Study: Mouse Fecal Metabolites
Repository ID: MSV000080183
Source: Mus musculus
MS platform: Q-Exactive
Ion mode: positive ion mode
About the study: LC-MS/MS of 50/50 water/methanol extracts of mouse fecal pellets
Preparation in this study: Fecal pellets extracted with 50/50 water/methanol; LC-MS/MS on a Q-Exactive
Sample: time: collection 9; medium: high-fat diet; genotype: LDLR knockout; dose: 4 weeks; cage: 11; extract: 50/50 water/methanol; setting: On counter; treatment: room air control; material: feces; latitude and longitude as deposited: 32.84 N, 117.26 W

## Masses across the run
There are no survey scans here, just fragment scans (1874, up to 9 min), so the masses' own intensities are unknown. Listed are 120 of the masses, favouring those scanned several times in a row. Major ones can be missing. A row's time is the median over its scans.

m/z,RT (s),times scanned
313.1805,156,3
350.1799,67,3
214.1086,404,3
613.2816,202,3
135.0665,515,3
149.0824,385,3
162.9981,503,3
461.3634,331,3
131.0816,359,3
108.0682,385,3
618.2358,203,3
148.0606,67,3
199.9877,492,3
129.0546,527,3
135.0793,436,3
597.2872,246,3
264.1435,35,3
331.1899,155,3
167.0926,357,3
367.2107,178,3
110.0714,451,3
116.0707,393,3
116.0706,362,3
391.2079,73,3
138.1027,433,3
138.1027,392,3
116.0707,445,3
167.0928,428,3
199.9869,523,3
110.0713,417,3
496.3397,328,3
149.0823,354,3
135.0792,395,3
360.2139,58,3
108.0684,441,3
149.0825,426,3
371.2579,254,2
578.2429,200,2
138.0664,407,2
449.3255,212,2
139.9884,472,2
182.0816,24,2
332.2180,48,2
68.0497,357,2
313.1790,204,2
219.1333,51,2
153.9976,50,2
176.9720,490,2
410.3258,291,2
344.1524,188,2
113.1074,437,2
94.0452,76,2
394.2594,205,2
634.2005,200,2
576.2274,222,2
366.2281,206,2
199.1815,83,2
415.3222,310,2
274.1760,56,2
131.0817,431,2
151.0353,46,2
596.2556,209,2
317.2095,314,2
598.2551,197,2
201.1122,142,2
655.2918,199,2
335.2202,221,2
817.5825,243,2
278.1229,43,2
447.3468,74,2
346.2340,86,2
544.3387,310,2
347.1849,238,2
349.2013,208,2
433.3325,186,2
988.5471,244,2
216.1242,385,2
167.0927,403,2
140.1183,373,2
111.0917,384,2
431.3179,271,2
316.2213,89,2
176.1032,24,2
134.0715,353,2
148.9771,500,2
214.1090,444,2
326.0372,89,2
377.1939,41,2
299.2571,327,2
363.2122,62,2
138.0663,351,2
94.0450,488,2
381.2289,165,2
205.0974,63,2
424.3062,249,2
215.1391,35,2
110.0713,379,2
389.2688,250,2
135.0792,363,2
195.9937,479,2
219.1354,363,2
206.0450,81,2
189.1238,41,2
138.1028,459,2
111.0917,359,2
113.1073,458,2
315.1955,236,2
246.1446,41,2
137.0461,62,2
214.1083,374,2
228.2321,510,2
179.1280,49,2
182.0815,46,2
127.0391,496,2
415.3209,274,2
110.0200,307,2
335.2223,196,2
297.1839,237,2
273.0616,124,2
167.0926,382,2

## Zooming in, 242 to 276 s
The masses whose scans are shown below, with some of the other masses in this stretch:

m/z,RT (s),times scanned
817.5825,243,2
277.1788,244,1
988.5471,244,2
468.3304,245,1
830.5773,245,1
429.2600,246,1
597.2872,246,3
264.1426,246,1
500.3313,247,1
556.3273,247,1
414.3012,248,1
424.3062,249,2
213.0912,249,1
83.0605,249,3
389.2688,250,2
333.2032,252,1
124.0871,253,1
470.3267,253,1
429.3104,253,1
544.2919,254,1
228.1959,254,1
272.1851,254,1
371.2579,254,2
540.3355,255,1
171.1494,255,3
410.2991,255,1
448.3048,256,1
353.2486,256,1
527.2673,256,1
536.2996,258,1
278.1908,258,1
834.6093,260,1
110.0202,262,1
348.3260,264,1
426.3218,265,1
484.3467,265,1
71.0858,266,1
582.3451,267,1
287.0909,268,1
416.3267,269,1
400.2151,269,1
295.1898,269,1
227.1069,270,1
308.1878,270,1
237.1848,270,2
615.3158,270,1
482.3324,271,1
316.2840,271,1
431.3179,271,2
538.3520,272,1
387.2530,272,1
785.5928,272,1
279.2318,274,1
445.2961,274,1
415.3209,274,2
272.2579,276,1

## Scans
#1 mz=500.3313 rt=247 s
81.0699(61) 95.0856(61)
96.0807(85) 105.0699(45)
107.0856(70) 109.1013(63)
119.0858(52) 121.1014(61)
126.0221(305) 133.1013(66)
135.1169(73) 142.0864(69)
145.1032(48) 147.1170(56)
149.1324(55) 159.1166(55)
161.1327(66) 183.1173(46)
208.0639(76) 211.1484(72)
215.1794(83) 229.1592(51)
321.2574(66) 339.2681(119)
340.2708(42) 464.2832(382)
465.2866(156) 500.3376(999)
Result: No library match. Formula: undetermined. Fragments with one fitting formula: 161.1327 C12H17+, 159.1166 C12H15+, 149.1324 C11H17+, 147.1170 C11H15+, 135.1169 C10H15+, 133.1013 C10H13+, 121.1014 C9H13+, 119.0858 C9H11+, 109.1013 C8H13+, 107.0856 C8H11+, 105.0699 C8H9+, 96.0807 C6H10N+, 95.0856 C7H11+, 81.0699 C6H9+.

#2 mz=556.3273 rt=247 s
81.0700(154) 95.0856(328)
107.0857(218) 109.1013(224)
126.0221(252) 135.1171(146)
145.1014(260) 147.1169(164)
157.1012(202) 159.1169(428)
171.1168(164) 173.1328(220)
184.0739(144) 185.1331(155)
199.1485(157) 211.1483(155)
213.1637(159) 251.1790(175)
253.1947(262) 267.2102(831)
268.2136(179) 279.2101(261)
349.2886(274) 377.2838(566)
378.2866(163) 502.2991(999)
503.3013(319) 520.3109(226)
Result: C29H50NO7S+; most likely C29H49NO7S as [M+H]+. No structure assigned. Class: Steroids and steroid derivatives.
Assigned peaks: 81.0700: C6H9+; 95.0856: C7H11+; 107.0857: C8H11+; 109.1013: C8H13+; 126.0221: C2H8NO3S+; 135.1171: C10H15+; 145.1014: C11H13+; 147.1169: C11H15+; 157.1012: C12H13+; 159.1169: C12H15+; 171.1168: C13H15+; 173.1328: C13H17+; 185.1331: C14H17+; 199.1485: C15H19+; 211.1483: C16H19+; 213.1637: C16H21+; 251.1790: C19H23+; 253.1947: C19H25+; 267.2102: C20H27+; 279.2101: C21H27+; 349.2886: C26H37+; 377.2838: C27H37O+; 502.2991: C29H44NO4S+ (loss of 3 H2O); 520.3109: C29H46NO5S+ (loss of 2 H2O)

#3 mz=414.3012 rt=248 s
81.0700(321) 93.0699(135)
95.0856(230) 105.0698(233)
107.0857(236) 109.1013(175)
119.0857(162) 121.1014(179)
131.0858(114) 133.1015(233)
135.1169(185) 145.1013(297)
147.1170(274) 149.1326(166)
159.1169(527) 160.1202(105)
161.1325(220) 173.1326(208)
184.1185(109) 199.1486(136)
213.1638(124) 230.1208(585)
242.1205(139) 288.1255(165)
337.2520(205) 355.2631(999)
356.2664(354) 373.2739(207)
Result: Tentatively Glycoursodeoxycholic acid, CC(CCC(=O)NCC(=O)O)C1CCC2C3C(O)CC4CC(O)CCC4(C)C3CCC12C or a related isomer (C26H43NO5, [M+H-2H2O]+). Class: Steroids and steroid derivatives.
Assigned peaks: 81.0700: C6H9+; 93.0699: C7H9+; 95.0856: C7H11+; 105.0698: C8H9+; 107.0857: C8H11+; 109.1013: C8H13+; 119.0857: C9H11+; 121.1014: C9H13+; 131.0858: C10H11+; 133.1015: C10H13+; 135.1169: C10H15+; 145.1013: C11H13+; 147.1170: C11H15+; 149.1326: C11H17+; 159.1169: C12H15+; 161.1325: C12H17+; 173.1326: C13H17+; 199.1486: C15H19+; 213.1638: C16H21+; 337.2520: C24H33O+ (loss of C2H7NO2); 355.2631: C24H35O2+ (loss of C2H5NO); 373.2739: C24H37O3+ (loss of C2H3N)
Structure candidates, most likely first: Glycoursodeoxycholic acid, CC(CCC(=O)NCC(=O)O)C1CCC2C3C(O)CC4CC(O)CCC4(C)C3CCC12C as [M+H-2H2O]+ (20%); Glycohyodeoxycholic acid, CC(CCC(=O)NCC(=O)O)C1CCC2C3CC(O)C4CC(O)CCC4(C)C3CCC12C as [M+H-2H2O]+ (8%); CC(CCC(=O)O)C1CCC2C3C(O)CC4CC(OC(=O)CN)CCC4(C)C3CCC12C as [M+H-2H2O]+ (7%); CC(CCC(=O)NCC(=O)O)C1CCC2C3CC=C4CC(O)CCC4(C)C3CCC12C as [M+H-H2O]+ (4%); none of these (61%)

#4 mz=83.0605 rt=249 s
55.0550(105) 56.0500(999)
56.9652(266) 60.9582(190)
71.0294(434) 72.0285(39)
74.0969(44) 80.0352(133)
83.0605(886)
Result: The ion is C4H7N2+. This scan alone may not settle the call.

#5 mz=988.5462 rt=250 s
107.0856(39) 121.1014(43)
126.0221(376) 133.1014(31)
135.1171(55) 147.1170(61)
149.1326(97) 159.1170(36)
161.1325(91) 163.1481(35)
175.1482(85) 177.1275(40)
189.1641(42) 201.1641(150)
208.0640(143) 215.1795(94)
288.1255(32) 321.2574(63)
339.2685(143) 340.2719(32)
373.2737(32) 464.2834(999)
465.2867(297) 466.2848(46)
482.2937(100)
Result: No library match. Formula: undetermined. Fragments with one fitting formula: 161.1325 C12H17+, 149.1326 C11H17+, 147.1170 C11H15+, 135.1171 C10H15+.

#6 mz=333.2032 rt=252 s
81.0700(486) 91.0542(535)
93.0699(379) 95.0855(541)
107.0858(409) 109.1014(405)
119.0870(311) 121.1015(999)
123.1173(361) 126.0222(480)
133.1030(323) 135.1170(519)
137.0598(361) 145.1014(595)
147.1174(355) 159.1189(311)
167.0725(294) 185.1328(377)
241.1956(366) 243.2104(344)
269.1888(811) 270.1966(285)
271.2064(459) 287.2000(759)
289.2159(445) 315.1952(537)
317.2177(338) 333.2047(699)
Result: C20H29O4+; most likely C20H28O4 as [M+H]+. No structure assigned. Class: Prenol lipids.
Assigned peaks: 81.0700: C6H9+; 91.0542: C7H7+; 93.0699: C7H9+; 95.0855: C7H11+; 107.0858: C8H11+; 109.1014: C8H13+; 121.1015: C9H13+; 123.1173: C9H15+; 135.1170: C10H15+ (loss of C10H14O4); 137.0598: C8H9O2+ (loss of C12H20O2); 145.1014: C11H13+ (loss of C9H16O4); 147.1174: C11H15+ (loss of C9H14O4); 185.1328: C14H17+ (loss of C6H12O4); 241.1956: C18H25+ (loss of C2H4O4); 243.2104: C18H27+ (loss of C2H2O4); 269.1888: C19H25O+ (loss of CH2O2 + H2O); 270.1966: C19H26O+•; 271.2064: C19H27O+ (loss of CH2O3); 287.2000: C19H27O2+ (loss of CH2O2); 289.2159: C19H29O2+ (loss of CO2); 315.1952: C20H27O3+ (loss of H2O); 333.2047: C20H29O4+ (precursor)

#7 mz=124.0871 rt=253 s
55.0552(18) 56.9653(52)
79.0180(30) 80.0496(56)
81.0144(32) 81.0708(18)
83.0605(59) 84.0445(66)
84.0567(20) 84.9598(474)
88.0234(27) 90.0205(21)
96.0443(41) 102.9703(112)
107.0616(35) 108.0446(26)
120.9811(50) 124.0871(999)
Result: Tentative composition C6H10N3+. The call may need more than this one scan.

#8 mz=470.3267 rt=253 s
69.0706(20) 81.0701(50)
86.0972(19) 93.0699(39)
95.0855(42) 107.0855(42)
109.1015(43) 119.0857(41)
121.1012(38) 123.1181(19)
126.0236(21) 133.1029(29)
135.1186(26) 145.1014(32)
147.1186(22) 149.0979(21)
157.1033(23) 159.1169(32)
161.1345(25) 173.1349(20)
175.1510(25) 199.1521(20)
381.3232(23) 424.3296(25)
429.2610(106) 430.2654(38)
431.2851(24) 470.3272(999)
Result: The ion is C29H44NO4+. This ion alone may not settle the call.

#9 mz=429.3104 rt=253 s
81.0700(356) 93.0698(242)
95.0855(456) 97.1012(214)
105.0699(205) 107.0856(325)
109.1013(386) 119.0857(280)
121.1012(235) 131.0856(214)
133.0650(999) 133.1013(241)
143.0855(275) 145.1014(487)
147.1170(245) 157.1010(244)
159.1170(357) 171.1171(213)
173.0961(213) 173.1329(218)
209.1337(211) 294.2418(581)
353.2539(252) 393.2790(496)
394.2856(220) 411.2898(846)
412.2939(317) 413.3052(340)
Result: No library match. Formula: undetermined. Fragments with one fitting formula: 173.1329 C13H17+, 171.1171 C13H15+, 159.1170 C12H15+, 157.1010 C12H13+, 147.1170 C11H15+, 145.1014 C11H13+, 143.0855 C11H11+, 133.1013 C10H13+, 131.0856 C10H11+, 121.1012 C9H13+, 119.0857 C9H11+, 109.1013 C8H13+, 107.0856 C8H11+, 105.0699 C8H9+, 97.1012 C7H13+, 95.0855 C7H11+, 93.0698 C7H9+, 81.0700 C6H9+.

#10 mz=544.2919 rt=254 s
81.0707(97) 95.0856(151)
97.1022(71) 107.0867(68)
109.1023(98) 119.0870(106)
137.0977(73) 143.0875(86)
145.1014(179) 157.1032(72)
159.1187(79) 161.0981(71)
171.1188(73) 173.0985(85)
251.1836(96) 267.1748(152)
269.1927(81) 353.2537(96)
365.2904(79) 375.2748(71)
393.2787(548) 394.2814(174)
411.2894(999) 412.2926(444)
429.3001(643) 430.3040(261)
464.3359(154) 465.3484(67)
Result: The ion is C27H46NO8S+.

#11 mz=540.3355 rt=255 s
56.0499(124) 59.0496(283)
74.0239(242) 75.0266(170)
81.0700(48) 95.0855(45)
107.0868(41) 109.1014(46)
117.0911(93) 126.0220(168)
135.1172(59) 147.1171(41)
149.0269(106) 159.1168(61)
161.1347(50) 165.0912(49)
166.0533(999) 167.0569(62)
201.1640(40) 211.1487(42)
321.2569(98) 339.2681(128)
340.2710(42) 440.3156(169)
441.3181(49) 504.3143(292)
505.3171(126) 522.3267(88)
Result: Tentative composition C29H50NO6S+.
Assigned peaks: 56.0499: C3H6N+; 59.0496: C3H7O+; 74.0239: C2H4NO2+; 75.0266: C3H7S+; 81.0700: C6H9+; 95.0855: C7H11+; 109.1014: C8H13+; 117.0911: C6H13O2+; 126.0220: C2H8NO3S+; 135.1172: C10H15+; 147.1171: C11H15+; 149.0269: C5H9O3S+; 159.1168: C12H15+; 165.0912: C10H13O2+; 166.0533: C5H12NO3S+; 211.1487: C16H19+; 339.2681: C24H35O+; 440.3156: C28H42NO3+; 504.3143: C29H46NO4S+ (loss of 2 H2O); 522.3267: C29H48NO5S+ (loss of H2O)

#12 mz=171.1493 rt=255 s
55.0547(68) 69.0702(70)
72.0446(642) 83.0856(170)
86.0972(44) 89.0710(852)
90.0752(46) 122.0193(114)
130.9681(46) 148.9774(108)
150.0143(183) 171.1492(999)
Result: [M+H]+ of C9H18N2O; best candidate, uncertain: 3-Cyclohexyl-1,1-dimethylurea, CN(C)C(=O)NC1CCCCC1. Class: Organic carbonic acids and derivatives.
Assigned peaks: 55.0547: C4H7+ (loss of C5H12N2O); 69.0702: C5H9+ (loss of C4H10N2O); 72.0446: C3H6NO+ (loss of C6H13N); 83.0856: C6H11+ (loss of C3H8N2O); 86.0972: C5H12N+ (loss of C4H7NO); 89.0710: C3H9N2O+ (loss of C6H10); 171.1492: C9H19N2O+ (precursor)
Structure candidates for C9H18N2O [M+H]+, most likely first: 3-Cyclohexyl-1,1-dimethylurea, CN(C)C(=O)NC1CCCCC1 (62%); none of these (38%)

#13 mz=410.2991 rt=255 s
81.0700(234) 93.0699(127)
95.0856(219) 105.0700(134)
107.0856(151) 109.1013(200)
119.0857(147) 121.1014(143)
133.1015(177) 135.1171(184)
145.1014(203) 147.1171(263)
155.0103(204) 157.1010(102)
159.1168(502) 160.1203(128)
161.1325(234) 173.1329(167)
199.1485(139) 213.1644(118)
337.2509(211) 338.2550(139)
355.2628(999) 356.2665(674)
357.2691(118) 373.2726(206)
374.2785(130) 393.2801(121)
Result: [M+H]+ of C24H40O5; probably Muricholic acid, CC(CCC(=O)O)C1CCC2C3C(O)C(O)C4CC(O)CCC4(C)C3CCC12C or a near isomer. Class: Steroids and steroid derivatives. What was isolated is the M+1 isotope of that ion.

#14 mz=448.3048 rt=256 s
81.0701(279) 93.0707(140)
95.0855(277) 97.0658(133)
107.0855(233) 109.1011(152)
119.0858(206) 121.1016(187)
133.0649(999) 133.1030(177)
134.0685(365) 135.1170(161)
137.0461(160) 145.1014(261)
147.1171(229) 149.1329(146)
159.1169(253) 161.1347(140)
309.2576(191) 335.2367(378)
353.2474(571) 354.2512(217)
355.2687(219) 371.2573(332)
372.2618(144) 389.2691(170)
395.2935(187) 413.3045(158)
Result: C26H42NO5+; most likely C26H38O5 as [M+NH4]+. No structure assigned.
Assigned peaks: 81.0701: C6H9+; 93.0707: C7H9+; 95.0855: C7H11+; 97.0658: C6H9O+; 107.0855: C8H11+; 109.1011: C8H13+; 119.0858: C9H11+; 121.1016: C9H13+; 133.0649: C9H9O+; 135.1170: C10H15+; 145.1014: C11H13+; 147.1171: C11H15+; 149.1329: C11H17+; 159.1169: C12H15+; 309.2576: C23H33+ (loss of C3H9NO5); 335.2367: C24H31O+; 353.2474: C24H33O2+; 371.2573: C24H35O3+ (loss of C2H7NO2); 389.2691: C24H37O4+ (loss of C2H5NO)
Structure candidates for C26H38O5 [M+NH4]+, most likely first: CC(=O)OC1CCC2(C)C(C1)C(C)CC1C2CCC2(C)C(C3=CC(=O)OC3)CCC12O (23%); Edogestrone, CC(=O)OC1(C(C)=O)CCC2C3CC(C)=C4CC5(CCC4(C)C3CCC21C)OCCO5 (5%); none of these (72%)

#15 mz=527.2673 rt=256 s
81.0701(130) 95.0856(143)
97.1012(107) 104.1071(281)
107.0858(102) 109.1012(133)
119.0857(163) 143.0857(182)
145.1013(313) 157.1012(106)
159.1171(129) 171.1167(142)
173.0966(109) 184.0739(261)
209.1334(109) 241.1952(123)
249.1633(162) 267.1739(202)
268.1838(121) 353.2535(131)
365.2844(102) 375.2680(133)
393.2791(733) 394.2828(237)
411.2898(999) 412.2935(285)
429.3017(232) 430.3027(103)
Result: C27H43O8S+; most likely C27H42O8S as [M+H]+. No structure assigned. Class: Steroids and steroid derivatives.
Assigned peaks: 81.0701: C6H9+; 95.0856: C7H11+; 97.1012: C7H13+; 107.0858: C8H11+; 109.1012: C8H13+; 119.0857: C9H11+; 143.0857: C11H11+; 145.1013: C11H13+; 157.1012: C12H13+; 159.1171: C12H15+; 171.1167: C13H15+; 173.0966: C12H13O+; 209.1334: C16H17+; 241.1952: C18H25+; 249.1633: C19H21+; 267.1739: C19H23O+; 365.2844: C26H37O+; 429.3017: C27H41O4+ (loss of H2O4S)

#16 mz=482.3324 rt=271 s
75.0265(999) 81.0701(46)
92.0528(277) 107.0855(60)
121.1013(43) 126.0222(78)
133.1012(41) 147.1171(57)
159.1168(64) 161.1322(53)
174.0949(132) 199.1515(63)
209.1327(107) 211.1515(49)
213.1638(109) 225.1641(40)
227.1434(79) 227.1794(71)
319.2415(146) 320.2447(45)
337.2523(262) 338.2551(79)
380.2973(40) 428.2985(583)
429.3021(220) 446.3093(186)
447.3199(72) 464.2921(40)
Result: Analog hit: Met-CA | CSCCC(NC(=O)CCC(C)C1CCC2C3C(O)CC4CC(O)CCC4(C)C3CC(O)C12C)C(=O)O | [M+H]+ | delta -58.0055 | -C2H2O2. Ion C27H48NO4S+, neutral C27H47NO4S. The formula is firmer than the structure.
Assigned peaks: 75.0265: C3H7S+; 92.0528: C3H10NS+; 107.0855: C8H11+; 121.1013: C9H13+; 147.1171: C11H15+; 159.1168: C12H15+; 161.1322: C12H17+; 174.0949: C8H16NOS+; 199.1515: C12H23S+; 209.1327: C16H17+; 211.1515: C13H23S+; 213.1638: C16H21+; 225.1641: C17H21+; 227.1434: C16H19O+; 227.1794: C17H23+; 319.2415: C24H31+; 337.2523: C24H33O+; 428.2985: C27H42NOS+ (loss of 3 H2O); 446.3093: C27H44NO2S+ (loss of 2 H2O)

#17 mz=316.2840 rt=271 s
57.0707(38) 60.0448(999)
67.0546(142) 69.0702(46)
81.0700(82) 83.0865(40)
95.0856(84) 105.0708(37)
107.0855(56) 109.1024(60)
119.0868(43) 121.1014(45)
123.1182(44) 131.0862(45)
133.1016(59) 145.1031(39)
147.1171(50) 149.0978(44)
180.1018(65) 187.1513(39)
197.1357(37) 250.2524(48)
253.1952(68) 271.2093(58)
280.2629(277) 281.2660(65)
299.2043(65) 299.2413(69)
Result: C18H38NO3+; most likely C18H37NO3 as [M+H]+. No structure assigned.
Assigned peaks: 60.0448: C2H6NO+; 67.0546: C5H7+; 69.0702: C5H9+; 81.0700: C6H9+; 83.0865: C6H11+; 95.0856: C7H11+; 107.0855: C8H11+; 121.1014: C9H13+; 131.0862: C10H11+; 133.1016: C10H13+; 147.1171: C11H15+; 250.2524: C17H32N+; 280.2629: C18H34NO+ (loss of 2 H2O)

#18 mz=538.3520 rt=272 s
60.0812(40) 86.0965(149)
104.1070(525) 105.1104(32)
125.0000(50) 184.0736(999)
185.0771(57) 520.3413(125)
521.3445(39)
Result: [M+H]+ of LPC 18:1;O, C26H52NO8P.
Assigned peaks: 60.0812: C3H10N+; 86.0965: C5H12N+; 104.1070: C5H14NO+; 125.0000: C2H6O4P+; 184.0736: C5H15NO4P+; 520.3413: C26H51NO7P+ (loss of H2O)

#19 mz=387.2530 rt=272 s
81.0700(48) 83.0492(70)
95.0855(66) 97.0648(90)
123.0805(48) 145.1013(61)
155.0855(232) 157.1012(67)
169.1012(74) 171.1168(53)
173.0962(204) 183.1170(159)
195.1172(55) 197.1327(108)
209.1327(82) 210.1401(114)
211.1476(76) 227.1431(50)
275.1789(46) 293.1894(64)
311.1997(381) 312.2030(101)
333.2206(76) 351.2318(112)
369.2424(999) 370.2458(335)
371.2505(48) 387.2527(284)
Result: The ion is C24H35O4+. Class: Steroids and steroid derivatives.
Assigned peaks: 81.0700: C6H9+; 83.0492: C5H7O+; 95.0855: C7H11+; 97.0648: C6H9O+; 123.0805: C8H11O+; 145.1013: C11H13+; 155.0855: C12H11+; 157.1012: C12H13+; 169.1012: C13H13+; 171.1168: C13H15+; 173.0962: C12H13O+; 183.1170: C14H15+; 195.1172: C15H15+ (loss of C9H20O4); 197.1327: C15H17+ (loss of C9H18O4); 209.1327: C16H17+ (loss of C8H18O4); 210.1401: C16H18+•; 211.1476: C16H19+ (loss of C8H16O4); 227.1431: C16H19O+ (loss of C8H16O3); 275.1789: C21H23+; 293.1894: C21H25O+; 311.1997: C21H27O2+ (loss of C3H8O2); 333.2206: C24H29O+ (loss of 3 H2O); 351.2318: C24H31O2+ (loss of 2 H2O); 369.2424: C24H33O3+ (loss of H2O); 387.2527: C24H35O4+ (precursor)
Structure candidates, most likely first: 12alpha-hydroxy-3-oxochola-4,6-dien-24-oate, CC(CCC(=O)O)C1CCC2C3C=CC4=CC(=O)CCC4(C)C3CC(O)C12C as [M+H]+ (30%); 7alpha,12alpha-dihydroxy-3-oxochol-4-en-24-oate, CC(CCC(=O)O)C1CCC2C3C(O)CC4=CC(=O)CCC4(C)C3CC(O)C12C as [M+H-H2O]+ (5%); none of these (65%)

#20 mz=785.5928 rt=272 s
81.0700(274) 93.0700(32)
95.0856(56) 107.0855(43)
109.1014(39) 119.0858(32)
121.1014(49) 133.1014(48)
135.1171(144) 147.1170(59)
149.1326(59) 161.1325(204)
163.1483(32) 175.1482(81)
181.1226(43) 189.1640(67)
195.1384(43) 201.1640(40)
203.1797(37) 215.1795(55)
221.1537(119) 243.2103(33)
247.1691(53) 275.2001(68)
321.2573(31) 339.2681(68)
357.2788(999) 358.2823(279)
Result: The ion is C48H81O8+. Class: Steroids and steroid derivatives.
Assigned peaks: 81.0700: C6H9+; 95.0856: C7H11+; 107.0855: C8H11+; 121.1014: C9H13+; 133.1014: C10H13+; 135.1171: C10H15+; 147.1170: C11H15+; 149.1326: C11H17+; 161.1325: C12H17+; 175.1482: C13H19+; 181.1226: C11H17O2+; 189.1640: C14H21+; 195.1384: C12H19O2+; 201.1640: C15H21+; 215.1795: C16H23+; 221.1537: C14H21O2+; 247.1691: C16H23O2+; 275.2001: C18H27O2+; 339.2681: C24H35O+; 357.2788: C24H37O2+

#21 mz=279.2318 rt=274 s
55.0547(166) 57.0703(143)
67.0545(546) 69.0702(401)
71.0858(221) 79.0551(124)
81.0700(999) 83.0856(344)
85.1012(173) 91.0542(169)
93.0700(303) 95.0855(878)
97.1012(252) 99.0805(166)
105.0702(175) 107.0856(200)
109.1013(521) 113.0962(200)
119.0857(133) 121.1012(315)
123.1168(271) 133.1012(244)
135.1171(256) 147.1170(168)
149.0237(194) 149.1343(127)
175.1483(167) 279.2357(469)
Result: The ion is C18H31O2+. Class: Fatty Acyls.
Assigned peaks: 55.0547: C4H7+; 57.0703: C4H9+; 67.0545: C5H7+; 69.0702: C5H9+; 71.0858: C5H11+; 79.0551: C6H7+; 81.0700: C6H9+ (loss of C12H22O2); 83.0856: C6H11+ (loss of C12H20O2); 85.1012: C6H13+ (loss of C12H18O2); 91.0542: C7H7+ (loss of C11H24O2); 93.0700: C7H9+ (loss of C11H22O2); 95.0855: C7H11+ (loss of C11H20O2); 97.1012: C7H13+ (loss of C11H18O2); 99.0805: C6H11O+ (loss of C12H20O); 105.0702: C8H9+ (loss of C10H22O2); 107.0856: C8H11+ (loss of C10H20O2); 109.1013: C8H13+ (loss of C10H18O2); 113.0962: C7H13O+ (loss of C11H18O); 119.0857: C9H11+ (loss of C9H20O2); 121.1012: C9H13+ (loss of C9H18O2); 123.1168: C9H15+ (loss of C9H16O2); 133.1012: C10H13+ (loss of C8H18O2); 135.1171: C10H15+ (loss of C8H16O2); 147.1170: C11H15+ (loss of C7H16O2); 175.1483: C13H19+ (loss of C5H12O2)

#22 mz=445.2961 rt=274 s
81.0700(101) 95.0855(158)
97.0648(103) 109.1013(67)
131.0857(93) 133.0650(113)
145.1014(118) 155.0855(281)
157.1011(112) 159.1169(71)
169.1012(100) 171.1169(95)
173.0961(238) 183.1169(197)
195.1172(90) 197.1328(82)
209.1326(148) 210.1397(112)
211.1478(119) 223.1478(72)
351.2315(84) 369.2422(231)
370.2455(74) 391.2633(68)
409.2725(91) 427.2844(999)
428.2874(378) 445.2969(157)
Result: The ion is C27H41O5+. Class: Steroids and steroid derivatives.
Assigned peaks: 81.0700: C6H9+; 95.0855: C7H11+; 97.0648: C6H9O+; 109.1013: C8H13+; 131.0857: C10H11+; 133.0650: C9H9O+; 145.1014: C11H13+; 155.0855: C12H11+; 157.1011: C12H13+; 159.1169: C12H15+; 169.1012: C13H13+; 171.1169: C13H15+; 173.0961: C12H13O+; 183.1169: C14H15+; 195.1172: C15H15+; 197.1328: C15H17+; 209.1326: C16H17+; 210.1397: C16H18+•; 211.1478: C16H19+; 223.1478: C17H19+; 351.2315: C24H31O2+; 369.2422: C24H33O3+ (loss of C3H8O2); 391.2633: C27H35O2+ (loss of 3 H2O); 409.2725: C27H37O3+ (loss of 2 H2O); 427.2844: C27H39O4+ (loss of H2O); 445.2969: C27H41O5+ (precursor)

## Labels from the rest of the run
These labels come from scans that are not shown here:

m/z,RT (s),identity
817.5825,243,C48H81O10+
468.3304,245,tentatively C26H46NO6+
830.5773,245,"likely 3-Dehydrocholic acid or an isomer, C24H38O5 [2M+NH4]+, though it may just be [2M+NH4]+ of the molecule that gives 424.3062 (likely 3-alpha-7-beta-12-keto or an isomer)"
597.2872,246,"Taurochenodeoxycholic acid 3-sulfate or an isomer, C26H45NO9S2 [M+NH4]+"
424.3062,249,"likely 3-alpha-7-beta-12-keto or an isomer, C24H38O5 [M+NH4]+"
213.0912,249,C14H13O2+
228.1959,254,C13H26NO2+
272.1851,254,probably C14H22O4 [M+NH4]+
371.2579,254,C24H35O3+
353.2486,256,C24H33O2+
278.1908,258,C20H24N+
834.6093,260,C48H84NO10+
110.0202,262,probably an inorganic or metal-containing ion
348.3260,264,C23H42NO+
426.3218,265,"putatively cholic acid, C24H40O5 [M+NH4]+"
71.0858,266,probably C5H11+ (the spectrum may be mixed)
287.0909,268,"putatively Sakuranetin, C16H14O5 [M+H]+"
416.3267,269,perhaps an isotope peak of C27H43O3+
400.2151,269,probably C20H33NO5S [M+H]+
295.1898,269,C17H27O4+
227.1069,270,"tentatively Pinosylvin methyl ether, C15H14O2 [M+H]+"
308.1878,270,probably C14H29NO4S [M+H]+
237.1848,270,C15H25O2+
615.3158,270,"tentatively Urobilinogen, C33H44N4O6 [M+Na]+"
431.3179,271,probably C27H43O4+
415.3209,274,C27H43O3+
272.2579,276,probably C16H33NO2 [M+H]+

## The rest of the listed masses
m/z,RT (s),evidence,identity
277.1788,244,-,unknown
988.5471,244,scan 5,unknown
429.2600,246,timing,probably [M+Na]+ of the molecule that gives 424.3062 (likely 3-alpha-7-beta-12-keto or an isomer)
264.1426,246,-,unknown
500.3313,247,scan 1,unknown
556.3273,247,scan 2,probably C29H49NO7S [M+H]+
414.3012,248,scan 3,"tentatively Glycoursodeoxycholic acid or an isomer, C26H43NO5 [M+H-2H2O]+"
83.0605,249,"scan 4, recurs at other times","probably C4H7N2+ (perhaps background, or a peak's tail)"
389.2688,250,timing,probably [M+H-H2O]+ of the molecule that gives 424.3062 (likely 3-alpha-7-beta-12-keto or an isomer)
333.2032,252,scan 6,probably C20H28O4 [M+H]+
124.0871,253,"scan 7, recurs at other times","tentatively C6H10N3+ (perhaps background, or a peak's tail)"
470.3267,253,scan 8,probably C29H44NO4+
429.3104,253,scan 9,unknown
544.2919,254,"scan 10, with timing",probably [M+NH4]+ of the molecule that gives 527.2673 (C27H42O8S)
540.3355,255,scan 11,tentatively C29H50NO6S+
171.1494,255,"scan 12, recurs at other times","tentatively 3-Cyclohexyl-1,1-dimethylurea, C9H18N2O [M+H]+ (perhaps background, or a peak's tail)"
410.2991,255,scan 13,perhaps an isotope peak of C24H41O5+
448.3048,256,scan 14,probably C26H38O5 [M+NH4]+
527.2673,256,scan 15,probably C27H42O8S [M+H]+
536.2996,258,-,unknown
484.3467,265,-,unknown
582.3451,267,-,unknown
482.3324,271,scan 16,probably C27H47NO4S [M+H]+
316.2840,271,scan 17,probably C18H37NO3 [M+H]+
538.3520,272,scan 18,"LPC 18:1;O, C26H52NO8P [M+H]+"
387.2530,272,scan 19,C24H35O4+
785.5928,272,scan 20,C48H81O8+
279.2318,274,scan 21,C18H31O2+
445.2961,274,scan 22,C27H41O5+

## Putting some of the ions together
- At 249 s, 3 masses probably come from one molecule, likely 3-alpha-7-beta-12-keto or an isomer (C24H38O5): 424.3062 [M+NH4]+, 429.2600 [M+Na]+ and 389.2688 [M+H-H2O]+.
- At 256 s, 2 masses probably come from one molecule, C27H42O8S: 527.2673 [M+H]+ and 544.2919 [M+NH4]+.